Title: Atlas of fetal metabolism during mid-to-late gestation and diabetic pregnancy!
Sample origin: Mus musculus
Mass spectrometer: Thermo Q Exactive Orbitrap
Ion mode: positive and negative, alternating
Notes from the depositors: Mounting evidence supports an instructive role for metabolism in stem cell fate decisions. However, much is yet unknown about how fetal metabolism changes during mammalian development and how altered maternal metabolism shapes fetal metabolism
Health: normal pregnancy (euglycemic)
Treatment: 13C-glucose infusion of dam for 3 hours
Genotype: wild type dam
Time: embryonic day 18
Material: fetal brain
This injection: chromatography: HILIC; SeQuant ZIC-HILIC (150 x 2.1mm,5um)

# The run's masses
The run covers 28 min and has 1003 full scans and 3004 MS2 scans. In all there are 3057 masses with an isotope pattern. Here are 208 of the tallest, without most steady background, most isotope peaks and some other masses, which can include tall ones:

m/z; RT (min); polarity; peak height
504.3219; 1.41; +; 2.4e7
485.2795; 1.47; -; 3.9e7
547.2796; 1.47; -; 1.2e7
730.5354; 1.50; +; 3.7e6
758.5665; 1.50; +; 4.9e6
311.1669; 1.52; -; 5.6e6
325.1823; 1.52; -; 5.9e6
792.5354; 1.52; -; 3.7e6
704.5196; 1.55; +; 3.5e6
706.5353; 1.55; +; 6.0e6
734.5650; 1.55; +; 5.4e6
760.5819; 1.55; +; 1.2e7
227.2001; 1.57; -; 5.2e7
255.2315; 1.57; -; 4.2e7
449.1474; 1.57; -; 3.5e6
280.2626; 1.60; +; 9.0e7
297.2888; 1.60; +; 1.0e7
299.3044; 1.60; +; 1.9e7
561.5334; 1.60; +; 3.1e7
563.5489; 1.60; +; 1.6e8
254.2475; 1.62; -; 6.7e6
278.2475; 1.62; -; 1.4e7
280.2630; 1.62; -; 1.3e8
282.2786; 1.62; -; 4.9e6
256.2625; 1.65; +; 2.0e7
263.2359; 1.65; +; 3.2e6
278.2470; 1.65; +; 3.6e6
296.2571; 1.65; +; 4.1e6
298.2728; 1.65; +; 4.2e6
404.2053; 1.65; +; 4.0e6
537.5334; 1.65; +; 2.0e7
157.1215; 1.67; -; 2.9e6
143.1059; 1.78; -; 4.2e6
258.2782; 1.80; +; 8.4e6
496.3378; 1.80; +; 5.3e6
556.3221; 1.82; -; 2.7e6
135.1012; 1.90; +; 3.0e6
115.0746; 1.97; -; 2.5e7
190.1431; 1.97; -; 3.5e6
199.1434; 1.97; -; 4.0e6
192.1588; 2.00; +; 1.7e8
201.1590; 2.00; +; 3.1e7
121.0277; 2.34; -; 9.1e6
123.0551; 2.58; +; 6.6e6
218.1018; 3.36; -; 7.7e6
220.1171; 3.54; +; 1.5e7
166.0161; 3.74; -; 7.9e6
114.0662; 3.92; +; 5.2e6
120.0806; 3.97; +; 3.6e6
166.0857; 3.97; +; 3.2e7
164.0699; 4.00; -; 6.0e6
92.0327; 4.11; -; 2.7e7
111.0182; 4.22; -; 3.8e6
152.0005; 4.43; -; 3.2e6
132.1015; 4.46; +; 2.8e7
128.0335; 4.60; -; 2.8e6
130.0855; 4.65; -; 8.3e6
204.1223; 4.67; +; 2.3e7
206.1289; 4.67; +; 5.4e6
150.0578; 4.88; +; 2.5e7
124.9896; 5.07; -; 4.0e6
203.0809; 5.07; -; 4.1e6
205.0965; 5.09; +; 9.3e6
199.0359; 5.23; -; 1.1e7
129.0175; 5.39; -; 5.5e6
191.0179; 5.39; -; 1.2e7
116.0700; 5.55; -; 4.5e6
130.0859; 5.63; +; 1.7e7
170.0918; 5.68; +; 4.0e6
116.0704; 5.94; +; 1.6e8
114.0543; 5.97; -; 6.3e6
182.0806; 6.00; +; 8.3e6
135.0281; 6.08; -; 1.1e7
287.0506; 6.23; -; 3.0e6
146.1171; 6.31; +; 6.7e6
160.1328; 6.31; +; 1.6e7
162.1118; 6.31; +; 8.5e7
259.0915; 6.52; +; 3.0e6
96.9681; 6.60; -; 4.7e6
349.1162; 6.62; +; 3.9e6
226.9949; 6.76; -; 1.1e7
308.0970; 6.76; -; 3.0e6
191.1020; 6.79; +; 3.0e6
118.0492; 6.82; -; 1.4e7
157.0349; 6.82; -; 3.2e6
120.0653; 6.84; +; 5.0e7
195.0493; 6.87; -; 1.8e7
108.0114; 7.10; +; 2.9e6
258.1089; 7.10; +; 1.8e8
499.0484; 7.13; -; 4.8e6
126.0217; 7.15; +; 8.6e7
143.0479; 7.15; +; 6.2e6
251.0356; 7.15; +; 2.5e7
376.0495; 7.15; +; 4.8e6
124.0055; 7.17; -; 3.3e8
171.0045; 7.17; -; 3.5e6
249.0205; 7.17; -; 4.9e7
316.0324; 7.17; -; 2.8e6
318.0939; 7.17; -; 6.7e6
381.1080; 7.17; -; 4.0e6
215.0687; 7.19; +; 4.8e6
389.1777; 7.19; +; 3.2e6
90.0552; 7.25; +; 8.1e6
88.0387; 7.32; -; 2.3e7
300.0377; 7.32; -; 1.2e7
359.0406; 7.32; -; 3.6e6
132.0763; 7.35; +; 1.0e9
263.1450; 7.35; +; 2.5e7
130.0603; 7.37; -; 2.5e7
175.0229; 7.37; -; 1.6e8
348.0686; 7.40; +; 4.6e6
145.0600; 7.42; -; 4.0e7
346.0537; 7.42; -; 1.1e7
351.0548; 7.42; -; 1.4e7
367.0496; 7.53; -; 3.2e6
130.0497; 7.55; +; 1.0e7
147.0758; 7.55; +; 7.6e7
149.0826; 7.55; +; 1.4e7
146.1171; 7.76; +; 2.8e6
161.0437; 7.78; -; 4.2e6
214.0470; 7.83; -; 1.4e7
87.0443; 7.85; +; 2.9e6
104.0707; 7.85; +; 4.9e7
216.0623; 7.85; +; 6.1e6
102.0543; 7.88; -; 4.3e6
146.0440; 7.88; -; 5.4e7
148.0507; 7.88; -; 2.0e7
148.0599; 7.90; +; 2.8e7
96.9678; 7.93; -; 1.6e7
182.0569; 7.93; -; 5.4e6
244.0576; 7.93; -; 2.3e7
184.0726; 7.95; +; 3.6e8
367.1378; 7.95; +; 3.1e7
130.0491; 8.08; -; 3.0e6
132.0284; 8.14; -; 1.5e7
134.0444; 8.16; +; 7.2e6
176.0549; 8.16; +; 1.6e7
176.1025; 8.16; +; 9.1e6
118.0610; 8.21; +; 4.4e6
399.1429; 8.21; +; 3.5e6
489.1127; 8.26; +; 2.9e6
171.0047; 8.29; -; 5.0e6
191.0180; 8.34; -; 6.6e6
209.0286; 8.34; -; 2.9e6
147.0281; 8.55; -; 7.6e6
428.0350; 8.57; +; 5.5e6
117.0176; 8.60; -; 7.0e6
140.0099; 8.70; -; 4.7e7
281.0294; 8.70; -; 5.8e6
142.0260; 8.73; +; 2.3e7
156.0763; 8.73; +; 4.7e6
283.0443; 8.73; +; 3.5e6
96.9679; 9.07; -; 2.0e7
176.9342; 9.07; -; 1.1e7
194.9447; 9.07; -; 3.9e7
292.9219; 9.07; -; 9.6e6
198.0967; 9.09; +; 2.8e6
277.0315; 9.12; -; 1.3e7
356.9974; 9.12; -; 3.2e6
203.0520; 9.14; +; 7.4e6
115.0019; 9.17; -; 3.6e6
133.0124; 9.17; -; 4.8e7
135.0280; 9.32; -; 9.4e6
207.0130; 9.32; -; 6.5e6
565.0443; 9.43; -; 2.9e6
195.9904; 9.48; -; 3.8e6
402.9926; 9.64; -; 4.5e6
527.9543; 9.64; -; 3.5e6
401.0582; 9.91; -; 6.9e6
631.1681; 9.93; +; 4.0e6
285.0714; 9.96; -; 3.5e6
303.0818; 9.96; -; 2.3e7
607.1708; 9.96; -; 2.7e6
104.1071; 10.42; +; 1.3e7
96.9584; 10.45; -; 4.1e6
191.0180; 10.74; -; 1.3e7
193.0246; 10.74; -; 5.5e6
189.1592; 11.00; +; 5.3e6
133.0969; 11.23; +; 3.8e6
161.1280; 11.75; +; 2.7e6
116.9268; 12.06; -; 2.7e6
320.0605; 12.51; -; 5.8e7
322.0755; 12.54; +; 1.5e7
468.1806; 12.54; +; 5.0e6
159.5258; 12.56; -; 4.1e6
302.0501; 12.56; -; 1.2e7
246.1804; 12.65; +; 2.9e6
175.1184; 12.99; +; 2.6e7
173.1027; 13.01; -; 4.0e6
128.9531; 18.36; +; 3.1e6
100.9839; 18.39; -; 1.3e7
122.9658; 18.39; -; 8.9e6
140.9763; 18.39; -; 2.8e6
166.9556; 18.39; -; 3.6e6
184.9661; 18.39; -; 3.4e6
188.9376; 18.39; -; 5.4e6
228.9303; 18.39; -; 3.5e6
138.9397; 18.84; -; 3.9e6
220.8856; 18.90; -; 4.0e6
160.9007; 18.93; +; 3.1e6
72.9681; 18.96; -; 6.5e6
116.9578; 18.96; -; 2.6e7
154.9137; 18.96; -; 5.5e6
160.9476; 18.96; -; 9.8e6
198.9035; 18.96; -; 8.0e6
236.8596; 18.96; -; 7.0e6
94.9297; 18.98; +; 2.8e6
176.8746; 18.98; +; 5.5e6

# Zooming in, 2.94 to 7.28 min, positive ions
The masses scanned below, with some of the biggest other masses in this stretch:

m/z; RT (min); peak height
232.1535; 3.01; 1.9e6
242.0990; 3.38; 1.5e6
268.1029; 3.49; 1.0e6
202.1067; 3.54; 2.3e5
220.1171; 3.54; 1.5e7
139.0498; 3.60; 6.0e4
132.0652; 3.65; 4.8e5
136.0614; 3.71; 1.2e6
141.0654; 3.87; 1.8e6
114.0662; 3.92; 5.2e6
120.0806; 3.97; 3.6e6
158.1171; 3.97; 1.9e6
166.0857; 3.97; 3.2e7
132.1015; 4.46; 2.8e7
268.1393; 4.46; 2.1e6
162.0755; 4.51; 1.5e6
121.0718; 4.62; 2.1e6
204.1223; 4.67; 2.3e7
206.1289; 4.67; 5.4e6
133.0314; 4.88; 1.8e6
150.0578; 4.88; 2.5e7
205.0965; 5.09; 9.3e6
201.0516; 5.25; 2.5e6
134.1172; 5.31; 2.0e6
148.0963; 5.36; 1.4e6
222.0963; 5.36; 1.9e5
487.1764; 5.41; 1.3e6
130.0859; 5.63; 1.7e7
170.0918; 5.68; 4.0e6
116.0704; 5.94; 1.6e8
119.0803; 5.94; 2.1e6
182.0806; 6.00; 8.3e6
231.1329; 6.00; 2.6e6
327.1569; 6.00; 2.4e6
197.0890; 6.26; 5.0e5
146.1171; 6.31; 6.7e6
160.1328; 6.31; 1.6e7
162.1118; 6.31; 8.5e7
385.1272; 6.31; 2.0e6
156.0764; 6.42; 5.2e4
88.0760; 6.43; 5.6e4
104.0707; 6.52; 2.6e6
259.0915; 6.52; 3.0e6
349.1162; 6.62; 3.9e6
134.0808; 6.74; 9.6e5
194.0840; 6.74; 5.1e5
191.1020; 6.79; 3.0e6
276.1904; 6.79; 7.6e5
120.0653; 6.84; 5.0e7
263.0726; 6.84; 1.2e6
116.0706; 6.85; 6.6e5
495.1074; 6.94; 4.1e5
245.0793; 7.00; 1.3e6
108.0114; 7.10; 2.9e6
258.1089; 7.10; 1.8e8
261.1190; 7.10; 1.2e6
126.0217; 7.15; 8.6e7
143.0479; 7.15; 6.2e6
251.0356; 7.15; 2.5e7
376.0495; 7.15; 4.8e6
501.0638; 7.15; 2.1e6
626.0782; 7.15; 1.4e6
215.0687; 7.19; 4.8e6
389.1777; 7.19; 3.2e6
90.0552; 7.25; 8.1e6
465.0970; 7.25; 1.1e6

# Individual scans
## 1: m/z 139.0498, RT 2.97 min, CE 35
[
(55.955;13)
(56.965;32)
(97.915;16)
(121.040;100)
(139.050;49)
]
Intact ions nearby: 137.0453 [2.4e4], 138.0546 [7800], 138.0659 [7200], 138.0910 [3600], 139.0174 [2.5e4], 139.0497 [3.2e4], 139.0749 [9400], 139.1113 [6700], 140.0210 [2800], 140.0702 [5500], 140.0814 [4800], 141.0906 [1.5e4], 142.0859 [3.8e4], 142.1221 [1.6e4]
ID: Ion C6H7N2O2+, likely [M+H]+ of C6H6N2O2; structure open. The spectrum may be mixed.
Fragment ions: 139.050 = precursor | 121.040 = C6H5N2O+ (loss of H2O)
Structure candidates for C6H6N2O2 [M+H]+, most likely first: Urocanic acid, O=C(O)C=Cc1cnc[nH]1 0.32 | 2-aminonicotinic acid, Nc1ncccc1C(=O)O 0.12 | Nicoxamat, O=C(NO)c1cccnc1 0.10 | other 0.46

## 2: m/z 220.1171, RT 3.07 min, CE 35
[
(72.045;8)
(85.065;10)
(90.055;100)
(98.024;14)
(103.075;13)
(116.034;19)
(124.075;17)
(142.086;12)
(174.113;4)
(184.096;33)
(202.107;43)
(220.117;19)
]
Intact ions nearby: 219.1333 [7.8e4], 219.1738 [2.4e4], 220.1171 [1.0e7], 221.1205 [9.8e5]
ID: Level 2: pantothenic acid | C9H17NO5 | [M+H]+ | CC(C)(CO)C(O)C(=O)NCCC(=O)O.
Fragment ions: 220.117 = precursor | 202.107 = C9H16NO4+ (loss of H2O) | 184.096 = C9H14NO3+ (loss of 2 H2O) | 174.113 = C8H16NO3+ (loss of CH2O2) | 142.086 = C7H12NO2+ (loss of C2H6O3) | 124.075 = C7H10NO+ | 116.034 = C4H6NO3+ (piece *C(=O)NCCC(=O)O) | 103.075 = C5H11O2+ (piece *C(O)C(C)(C)CO) | 98.024 = C4H4NO2+ | 90.055 = C3H8NO2+ | 85.065 = C5H9O+ | 72.045 = C3H6NO+

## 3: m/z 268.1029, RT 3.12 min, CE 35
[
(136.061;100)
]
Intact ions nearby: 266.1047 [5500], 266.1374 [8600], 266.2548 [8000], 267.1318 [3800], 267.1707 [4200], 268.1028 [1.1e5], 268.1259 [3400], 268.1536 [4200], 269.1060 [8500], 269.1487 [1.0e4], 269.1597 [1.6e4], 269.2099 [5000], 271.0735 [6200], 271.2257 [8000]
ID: The ion is C10H14N5O4+.
Fragment ions: 136.061 = C5H6N5+
Structure candidates for C10H13N5O4 [M+H]+, most likely first: Adenosine, Nc1ncnc2c1ncn2C1OC(CO)C(O)C1O 0.15 | 2-(hydroxymethyl)-5-(2-imino-1H-purin-9-yl)oxolane-3,4-diol, N=c1nc2c(c[nH]1)ncn2C1OC(CO)C(O)C1O 0.04 | other 0.81

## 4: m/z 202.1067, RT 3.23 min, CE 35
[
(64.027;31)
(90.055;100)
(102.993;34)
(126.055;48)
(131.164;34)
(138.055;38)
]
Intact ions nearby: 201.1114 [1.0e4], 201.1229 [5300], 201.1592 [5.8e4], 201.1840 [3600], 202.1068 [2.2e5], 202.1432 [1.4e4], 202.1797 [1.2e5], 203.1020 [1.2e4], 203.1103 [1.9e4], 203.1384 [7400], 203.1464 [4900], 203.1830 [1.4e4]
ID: Comes out with scan 2, whose fragments include this mass, so it may be a piece formed before the scan. From this scan alone: The ion is C9H16NO4+.
Fragment ions: 138.055 = C7H8NO2+ | 126.055 = C6H8NO2+ (loss of C3H8O2) | 90.055 = C3H8NO2+
Structure candidates for C9H17NO5 [M+H-H2O]+, most likely first: pantothenic acid, CC(C)(CO)C(O)C(=O)NCCC(=O)O 0.15 | other 0.85

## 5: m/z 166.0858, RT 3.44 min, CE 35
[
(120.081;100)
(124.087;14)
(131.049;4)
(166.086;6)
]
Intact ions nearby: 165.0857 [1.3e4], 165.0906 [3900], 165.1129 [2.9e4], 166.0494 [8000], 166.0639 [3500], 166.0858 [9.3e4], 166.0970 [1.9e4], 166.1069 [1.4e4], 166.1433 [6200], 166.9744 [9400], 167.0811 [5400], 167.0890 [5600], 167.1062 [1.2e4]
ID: Best structure, with high confidence: Phenylalanine, NC(Cc1ccccc1)C(=O)O (C9H11NO2, [M+H]+).
Fragment ions: 166.086 = precursor | 131.049 = C9H7O+ (loss of H2O + NH3) | 120.081 = C8H10N+ phenylalanine immonium
Structure candidates for C9H11NO2 [M+H]+, most likely first: Phenylalanine, NC(Cc1ccccc1)C(=O)O 0.91 | other 0.09

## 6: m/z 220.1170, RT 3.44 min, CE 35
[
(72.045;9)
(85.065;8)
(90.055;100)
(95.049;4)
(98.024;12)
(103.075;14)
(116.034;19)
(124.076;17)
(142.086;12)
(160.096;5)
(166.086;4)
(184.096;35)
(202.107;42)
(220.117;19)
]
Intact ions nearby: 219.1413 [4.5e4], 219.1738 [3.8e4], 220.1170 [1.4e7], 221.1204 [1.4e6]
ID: pantothenic acid, C9H17NO5, [M+H]+, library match (level 2). SMILES CC(C)(CO)C(O)C(=O)NCCC(=O)O.
Fragment ions: 220.117 = precursor | 202.107 = C9H16NO4+ (loss of H2O) | 184.096 = C9H14NO3+ (loss of 2 H2O) | 166.086 = C9H12NO2+ (loss of 3 H2O) | 160.096 = C7H14NO3+ (piece *CNC(=O)C(O)C(C)(C)CO) | 142.086 = C7H12NO2+ (loss of C2H6O3) | 124.076 = C7H10NO+ | 116.034 = C4H6NO3+ (piece *C(=O)NCCC(=O)O) | 103.075 = C5H11O2+ (piece *C(O)C(C)(C)CO) | 98.024 = C4H4NO2+ | 95.049 = C6H7O+ | 90.055 = C3H8NO2+ | 85.065 = C5H9O+ | 72.045 = C3H6NO+

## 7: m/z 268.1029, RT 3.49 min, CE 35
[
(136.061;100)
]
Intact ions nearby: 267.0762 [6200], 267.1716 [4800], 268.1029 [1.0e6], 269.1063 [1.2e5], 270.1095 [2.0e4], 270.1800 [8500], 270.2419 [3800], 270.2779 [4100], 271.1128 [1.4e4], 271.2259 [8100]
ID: The ion is C10H14N5O4+.
Fragment ions: 136.061 = C5H6N5+
Structure candidates for C10H13N5O4 [M+H]+, most likely first: Adenosine, Nc1ncnc2c1ncn2C1OC(CO)C(O)C1O 0.27 | 2-(hydroxymethyl)-5-(2-imino-1H-purin-9-yl)oxolane-3,4-diol, N=c1nc2c(c[nH]1)ncn2C1OC(CO)C(O)C1O 0.04 | other 0.69

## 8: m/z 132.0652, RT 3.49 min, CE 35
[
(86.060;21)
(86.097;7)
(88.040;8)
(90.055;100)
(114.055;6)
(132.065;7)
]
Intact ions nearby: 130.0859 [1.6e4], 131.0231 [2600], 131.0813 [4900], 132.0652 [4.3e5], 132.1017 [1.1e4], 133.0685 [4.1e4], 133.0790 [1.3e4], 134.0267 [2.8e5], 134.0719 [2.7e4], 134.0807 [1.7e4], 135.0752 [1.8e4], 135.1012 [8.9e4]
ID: Ion C5H10NO3+, likely [M+H]+ of C5H9NO3; structure open.
Fragment ions: 132.065 = precursor | 114.055 = C5H8NO2+ (loss of H2O) | 90.055 = C3H8NO2+ (loss of C2H2O) | 88.040 = C3H6NO2+ (loss of C2H4O) | 86.060 = C4H8NO+ (loss of CH2O2)
Structure candidates for C5H9NO3 [M+H]+, most likely first: N-acetylalanine, CC(=O)NC(C)C(=O)O 0.37 | other 0.63

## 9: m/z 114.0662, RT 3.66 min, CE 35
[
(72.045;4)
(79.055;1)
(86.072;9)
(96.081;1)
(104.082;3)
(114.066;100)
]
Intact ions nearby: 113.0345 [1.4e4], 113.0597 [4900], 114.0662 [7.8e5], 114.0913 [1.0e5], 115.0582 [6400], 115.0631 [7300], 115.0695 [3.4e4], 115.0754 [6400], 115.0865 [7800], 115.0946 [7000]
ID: The ion is C4H8N3O+.
Fragment ions: 114.066 = precursor | 86.072 = C3H8N3+ (loss of CO) | 72.045 = C3H6NO+ (loss of CH2N2)
Structure candidates, most likely first: Creatinine, Cn1cc(O)nc1N as [M+H]+ 0.14 | Creatine, CN(CC(=O)O)C(=N)N as [M+H-H2O]+ 0.12 | other 0.74

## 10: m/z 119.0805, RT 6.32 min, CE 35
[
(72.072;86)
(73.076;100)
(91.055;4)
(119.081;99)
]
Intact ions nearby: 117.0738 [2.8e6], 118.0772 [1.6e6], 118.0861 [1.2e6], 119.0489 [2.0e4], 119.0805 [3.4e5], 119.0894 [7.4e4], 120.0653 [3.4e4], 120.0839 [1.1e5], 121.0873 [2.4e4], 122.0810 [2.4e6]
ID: Neutral losses: CH2O2 to 73.076. Small ions: 73.076 C3H9N2+. No confident formula. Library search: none.

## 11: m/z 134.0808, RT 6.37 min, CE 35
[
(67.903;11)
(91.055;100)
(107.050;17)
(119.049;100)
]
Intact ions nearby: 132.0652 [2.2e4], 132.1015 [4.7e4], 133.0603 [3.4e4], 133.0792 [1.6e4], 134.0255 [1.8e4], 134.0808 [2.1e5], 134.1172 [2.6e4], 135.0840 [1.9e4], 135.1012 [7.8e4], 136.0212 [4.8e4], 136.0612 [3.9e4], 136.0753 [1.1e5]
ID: Best ion formula, uncertain: C5H12NO3+. Much of the strong signal is not assigned to this ion.

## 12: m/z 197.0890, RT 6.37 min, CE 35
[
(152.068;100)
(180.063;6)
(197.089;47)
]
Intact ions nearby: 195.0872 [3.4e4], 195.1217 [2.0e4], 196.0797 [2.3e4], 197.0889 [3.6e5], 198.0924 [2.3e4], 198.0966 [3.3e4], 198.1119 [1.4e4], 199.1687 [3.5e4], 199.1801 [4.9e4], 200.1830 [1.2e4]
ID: Ion C7H14N2NaO3+, likely [M+Na]+ of C7H14N2O3; structure open. A better scan would help confirm this.
Fragment ions: 197.089 = precursor | 180.063 = C7H11NNaO3+ (loss of NH3) | 152.068 = C6H11NNaO2+ (loss of CH3NO)
Structure candidates for C7H14N2O3 [M+Na]+, most likely first: N-epsilon-Formyl-L-lysine, NC(CCCCNC=O)C(=O)O 0.16 | other 0.84

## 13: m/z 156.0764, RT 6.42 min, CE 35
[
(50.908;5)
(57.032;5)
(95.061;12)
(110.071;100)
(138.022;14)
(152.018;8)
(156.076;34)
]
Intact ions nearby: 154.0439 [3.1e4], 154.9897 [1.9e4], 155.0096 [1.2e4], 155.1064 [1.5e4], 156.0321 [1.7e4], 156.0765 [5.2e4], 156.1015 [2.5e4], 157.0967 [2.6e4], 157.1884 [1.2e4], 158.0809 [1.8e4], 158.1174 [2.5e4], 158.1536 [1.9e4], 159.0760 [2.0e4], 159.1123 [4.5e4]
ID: Ion C6H10N3O2+, likely [M+H]+ of C6H9N3O2; structure open.
Fragment ions: 156.076 = precursor | 110.071 = C5H8N3+ (loss of CH2O2) | 95.061 = C5H7N2+ (loss of CH3NO2)
Structure candidates for C6H9N3O2 [M+H]+, most likely first: histidine, NC(Cc1c[nH]cn1)C(=O)O 0.48 | Cc1ncc(N)n1CC(=O)O (in silico) 0.05 | 2-amino-1,3-diazabicyclo[3.2.0]hept-2-ene-7-carboxylic acid, NC1=NCC2CC(C(=O)O)N12 0.04 | other 0.43

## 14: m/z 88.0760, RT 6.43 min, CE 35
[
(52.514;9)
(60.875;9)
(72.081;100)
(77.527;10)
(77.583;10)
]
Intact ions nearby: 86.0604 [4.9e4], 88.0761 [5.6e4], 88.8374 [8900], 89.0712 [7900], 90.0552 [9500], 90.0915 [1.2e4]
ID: The ion is C4H10NO+. A better scan would help confirm this.

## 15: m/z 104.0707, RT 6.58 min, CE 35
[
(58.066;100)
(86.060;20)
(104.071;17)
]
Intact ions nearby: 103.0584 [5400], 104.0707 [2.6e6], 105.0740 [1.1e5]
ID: [M+H]+ of C4H9NO2, probably 3-aminoisobutanoic acid, CC(CN)C(=O)O.
Fragment ions: 104.071 = precursor | 86.060 = C4H8NO+ (loss of H2O) | 58.066 = C3H8N+ (loss of CH2O2)
Structure candidates for C4H9NO2 [M+H]+, most likely first: 3-aminoisobutanoic acid, CC(CN)C(=O)O 0.70 | other 0.30

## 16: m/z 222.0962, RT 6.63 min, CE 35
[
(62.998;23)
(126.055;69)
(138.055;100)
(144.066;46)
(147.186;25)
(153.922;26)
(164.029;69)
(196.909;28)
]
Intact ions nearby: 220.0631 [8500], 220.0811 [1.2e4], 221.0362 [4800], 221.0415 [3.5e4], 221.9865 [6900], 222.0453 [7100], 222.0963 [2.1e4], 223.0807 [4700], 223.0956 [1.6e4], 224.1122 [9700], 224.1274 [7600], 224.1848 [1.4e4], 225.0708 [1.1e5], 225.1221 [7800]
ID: Tentatively N-acetylglucosamine, CC(=O)NC1C(O)OC(CO)C(O)C1O or a related isomer (C8H15NO6, [M+H]+).
Fragment ions: 144.066 = C6H10NO3+ (loss of C2H6O3) | 138.055 = C7H8NO2+ | 126.055 = C6H8NO2+
Structure candidates for C8H15NO6 [M+H]+, most likely first: N-acetylglucosamine, CC(=O)NC1C(O)OC(CO)C(O)C1O 0.23 | N-Acetyl-D-Mannosamine, CC(=O)NC(C=O)C(O)C(O)C(O)CO 0.10 | CN(C=O)C1C(O)OC(CO)C(O)C1O 0.04 | other 0.63

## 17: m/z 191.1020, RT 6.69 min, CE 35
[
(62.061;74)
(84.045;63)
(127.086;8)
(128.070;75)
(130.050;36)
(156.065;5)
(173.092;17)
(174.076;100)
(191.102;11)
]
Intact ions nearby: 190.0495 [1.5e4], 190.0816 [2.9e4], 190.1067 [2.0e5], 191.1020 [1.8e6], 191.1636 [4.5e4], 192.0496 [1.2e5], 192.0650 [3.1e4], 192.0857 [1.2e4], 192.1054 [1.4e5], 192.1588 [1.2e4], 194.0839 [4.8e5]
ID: [M+H]+ of C7H14N2O4; best candidate, uncertain: n5-(2-hydroxyethyl)-l-glutamine, NC(CCC(=O)NCCO)C(=O)O.
Fragment ions: 191.102 = precursor | 174.076 = C7H12NO4+ (loss of NH3) | 173.092 = C7H13N2O3+ (loss of H2O) | 156.065 = C7H10NO3+ (loss of H2O + NH3) | 130.050 = C5H8NO3+ (loss of C2H7NO) | 128.070 = C6H10NO2+ (loss of CH5NO2) | 127.086 = C6H11N2O+ (loss of CH2O2 + H2O) | 84.045 = C4H6NO+ | 62.061 = C2H8NO+
Structure candidates for C7H14N2O4 [M+H]+, most likely first: n5-(2-hydroxyethyl)-l-glutamine, NC(CCC(=O)NCCO)C(=O)O 0.65 | 2-amino-5-(2-aminoethoxy)-5-oxopentanoic acid, NCCOC(=O)CCC(N)C(=O)O 0.12 | other 0.23

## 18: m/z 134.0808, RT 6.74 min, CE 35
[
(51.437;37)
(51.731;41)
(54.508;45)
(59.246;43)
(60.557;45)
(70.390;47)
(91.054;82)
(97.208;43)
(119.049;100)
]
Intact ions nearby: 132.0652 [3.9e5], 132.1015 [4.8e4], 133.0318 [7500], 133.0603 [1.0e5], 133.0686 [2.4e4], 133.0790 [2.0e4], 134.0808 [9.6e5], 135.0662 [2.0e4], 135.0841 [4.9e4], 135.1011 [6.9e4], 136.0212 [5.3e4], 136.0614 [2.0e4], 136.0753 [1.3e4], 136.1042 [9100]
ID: The ion is C5H12NO3+. A better scan would help confirm this. Much of the strong signal is not assigned to this ion.

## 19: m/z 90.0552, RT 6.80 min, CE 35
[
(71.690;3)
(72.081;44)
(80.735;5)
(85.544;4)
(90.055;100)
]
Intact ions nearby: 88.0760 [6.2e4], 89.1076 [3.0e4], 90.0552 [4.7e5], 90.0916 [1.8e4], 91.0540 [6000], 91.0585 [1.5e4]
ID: Best ion formula, uncertain: C3H8NO2+. A better scan would help confirm this.

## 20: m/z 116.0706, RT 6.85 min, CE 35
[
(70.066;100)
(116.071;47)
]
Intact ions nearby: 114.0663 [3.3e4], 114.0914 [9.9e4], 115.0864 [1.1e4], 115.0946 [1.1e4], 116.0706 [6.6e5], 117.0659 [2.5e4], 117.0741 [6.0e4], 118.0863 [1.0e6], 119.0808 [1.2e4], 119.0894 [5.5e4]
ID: Ion C5H10NO2+, likely [M+H]+ of C5H9NO2; structure open.
Fragment ions: 116.071 = precursor | 70.066 = C4H8N+ (loss of CH2O2)
Structure candidates for C5H9NO2 [M+H]+, most likely first: Proline, O=C(O)C1CCCN1 0.46 | other 0.54

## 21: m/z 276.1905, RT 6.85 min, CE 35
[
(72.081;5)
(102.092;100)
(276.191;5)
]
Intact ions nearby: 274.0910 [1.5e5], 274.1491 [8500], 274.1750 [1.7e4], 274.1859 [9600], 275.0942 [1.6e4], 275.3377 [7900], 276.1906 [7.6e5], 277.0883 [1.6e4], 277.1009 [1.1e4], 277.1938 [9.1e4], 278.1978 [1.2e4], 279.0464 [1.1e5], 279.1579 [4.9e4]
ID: Ion C12H26N3O4+, likely [M+H]+ of C12H25N3O4; structure open.
Fragment ions: 276.191 = precursor | 102.092 = C5H12NO+ | 72.081 = C4H10N+

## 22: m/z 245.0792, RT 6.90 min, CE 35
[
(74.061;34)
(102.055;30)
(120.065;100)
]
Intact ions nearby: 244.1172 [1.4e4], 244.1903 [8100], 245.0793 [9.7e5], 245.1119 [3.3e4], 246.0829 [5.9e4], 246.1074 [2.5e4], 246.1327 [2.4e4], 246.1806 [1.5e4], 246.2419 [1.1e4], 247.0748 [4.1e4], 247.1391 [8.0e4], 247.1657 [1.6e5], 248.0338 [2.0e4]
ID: Small ions: 120.065 C4H10NO3+, 102.055 C4H8NO2+, 74.061 C3H8NO+. Candidate ion formulas, none certain: C6H17N2O6S+ 0.28; C8H14N4O3P+ 0.08. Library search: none.

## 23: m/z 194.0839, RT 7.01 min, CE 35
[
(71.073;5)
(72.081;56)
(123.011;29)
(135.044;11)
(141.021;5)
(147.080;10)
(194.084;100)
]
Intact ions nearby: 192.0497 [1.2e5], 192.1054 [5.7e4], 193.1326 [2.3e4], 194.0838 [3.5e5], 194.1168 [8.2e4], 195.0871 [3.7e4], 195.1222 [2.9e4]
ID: Best ion formula, uncertain: C7H16NO3S+.
Fragment ions: 194.084 = precursor | 123.011 = C3H7O3S+ (loss of C4H9N) | 72.081 = C4H10N+

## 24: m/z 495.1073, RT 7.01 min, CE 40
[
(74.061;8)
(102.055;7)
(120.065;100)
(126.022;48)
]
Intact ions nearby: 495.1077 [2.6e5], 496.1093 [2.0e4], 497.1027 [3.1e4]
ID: Small ions: 120.065 C4H10NO3+, 102.055 C4H8NO2+, 74.061 C3H8NO+. Candidate ion formulas, none certain: C17H23N2O15+ 0.33. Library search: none.

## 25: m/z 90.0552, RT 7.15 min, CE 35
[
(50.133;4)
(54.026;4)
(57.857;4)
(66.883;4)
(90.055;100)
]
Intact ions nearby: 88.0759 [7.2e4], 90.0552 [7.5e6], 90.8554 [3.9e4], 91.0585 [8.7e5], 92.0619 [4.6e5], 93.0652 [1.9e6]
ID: The ion is C3H8NO2+. A better scan would help confirm this.

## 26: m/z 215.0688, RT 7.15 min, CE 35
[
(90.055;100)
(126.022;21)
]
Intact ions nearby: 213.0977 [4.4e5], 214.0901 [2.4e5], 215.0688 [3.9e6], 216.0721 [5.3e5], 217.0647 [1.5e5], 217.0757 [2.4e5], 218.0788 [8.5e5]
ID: Small ions: 90.055 C3H8NO2+. Candidate ion formulas, none certain: C5H15N2O5S+ 0.16. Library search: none.

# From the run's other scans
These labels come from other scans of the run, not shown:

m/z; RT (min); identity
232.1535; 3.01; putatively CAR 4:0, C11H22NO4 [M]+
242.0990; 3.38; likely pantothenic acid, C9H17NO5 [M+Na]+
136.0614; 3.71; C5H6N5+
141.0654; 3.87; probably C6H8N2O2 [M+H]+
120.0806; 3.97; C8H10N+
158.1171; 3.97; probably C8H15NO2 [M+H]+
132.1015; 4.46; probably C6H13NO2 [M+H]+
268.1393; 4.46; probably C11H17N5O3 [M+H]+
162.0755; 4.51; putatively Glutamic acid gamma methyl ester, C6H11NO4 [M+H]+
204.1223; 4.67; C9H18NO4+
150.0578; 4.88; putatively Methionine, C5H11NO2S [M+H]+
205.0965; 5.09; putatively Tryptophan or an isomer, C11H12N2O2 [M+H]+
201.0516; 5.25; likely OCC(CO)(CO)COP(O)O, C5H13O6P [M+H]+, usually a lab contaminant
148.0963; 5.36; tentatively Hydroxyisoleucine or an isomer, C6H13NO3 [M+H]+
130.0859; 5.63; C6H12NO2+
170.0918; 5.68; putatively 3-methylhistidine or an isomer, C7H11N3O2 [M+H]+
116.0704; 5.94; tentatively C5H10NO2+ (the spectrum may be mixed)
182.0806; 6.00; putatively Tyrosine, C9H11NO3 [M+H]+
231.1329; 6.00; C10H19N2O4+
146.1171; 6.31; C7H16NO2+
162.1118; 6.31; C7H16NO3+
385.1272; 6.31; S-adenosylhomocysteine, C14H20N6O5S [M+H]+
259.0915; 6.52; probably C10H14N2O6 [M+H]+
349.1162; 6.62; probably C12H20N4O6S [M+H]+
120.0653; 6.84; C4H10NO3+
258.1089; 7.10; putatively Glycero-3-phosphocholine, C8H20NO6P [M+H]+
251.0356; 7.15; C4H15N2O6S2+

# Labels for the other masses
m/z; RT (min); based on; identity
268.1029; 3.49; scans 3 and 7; C10H14N5O4+
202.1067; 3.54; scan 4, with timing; C9H16NO4+, probably an in-source fragment of the molecule that gives 220.1171 (putatively pantothenic acid)
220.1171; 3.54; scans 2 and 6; putatively pantothenic acid, C9H17NO5 [M+H]+
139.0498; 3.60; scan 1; probably C6H6N2O2 [M+H]+ (the spectrum may be mixed)
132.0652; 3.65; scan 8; probably C5H9NO3 [M+H]+
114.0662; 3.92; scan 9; C4H8N3O+
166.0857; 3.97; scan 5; Phenylalanine, C9H11NO2 [M+H]+
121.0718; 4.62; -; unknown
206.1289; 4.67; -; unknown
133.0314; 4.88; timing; probably [M+H-NH3]+ of the molecule that gives 150.0578 (putatively Methionine)
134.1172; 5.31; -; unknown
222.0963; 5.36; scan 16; tentatively N-acetylglucosamine or an isomer, C8H15NO6 [M+H]+
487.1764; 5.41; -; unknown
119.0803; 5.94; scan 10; unknown
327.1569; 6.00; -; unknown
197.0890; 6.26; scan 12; probably C7H14N2O3 [M+Na]+
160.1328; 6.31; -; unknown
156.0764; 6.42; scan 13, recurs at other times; probably C6H9N3O2 [M+H]+ (perhaps background, or a peak's tail)
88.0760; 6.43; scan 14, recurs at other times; probably C4H10NO+ (perhaps background, or a peak's tail)
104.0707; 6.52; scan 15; likely 3-aminoisobutanoic acid, C4H9NO2 [M+H]+
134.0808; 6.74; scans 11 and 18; tentatively C5H12NO3+ (the spectrum may be mixed)
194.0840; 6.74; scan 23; tentatively C7H16NO3S+
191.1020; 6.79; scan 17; tentatively n5-(2-hydroxyethyl)-l-glutamine, C7H14N2O4 [M+H]+
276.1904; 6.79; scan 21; probably C12H25N3O4 [M+H]+
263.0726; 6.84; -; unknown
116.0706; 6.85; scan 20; probably C5H9NO2 [M+H]+
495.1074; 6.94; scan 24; unknown
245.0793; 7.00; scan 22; unknown
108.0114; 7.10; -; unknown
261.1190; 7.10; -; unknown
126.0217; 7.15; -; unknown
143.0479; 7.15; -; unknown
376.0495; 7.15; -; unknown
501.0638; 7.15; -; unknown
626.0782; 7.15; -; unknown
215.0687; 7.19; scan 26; unknown
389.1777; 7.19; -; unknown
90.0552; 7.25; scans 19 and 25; tentatively C3H8NO2+
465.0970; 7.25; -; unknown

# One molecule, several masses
- At 3.54 min, 2 masses probably come from one molecule, putatively pantothenic acid (C9H17NO5): 220.1171 [M+H]+ and 202.1067 fragment.
- At 4.88 min, 2 masses probably come from one molecule, putatively Methionine (C5H11NO2S): 150.0578 [M+H]+ and 133.0314 [M+H-NH3]+.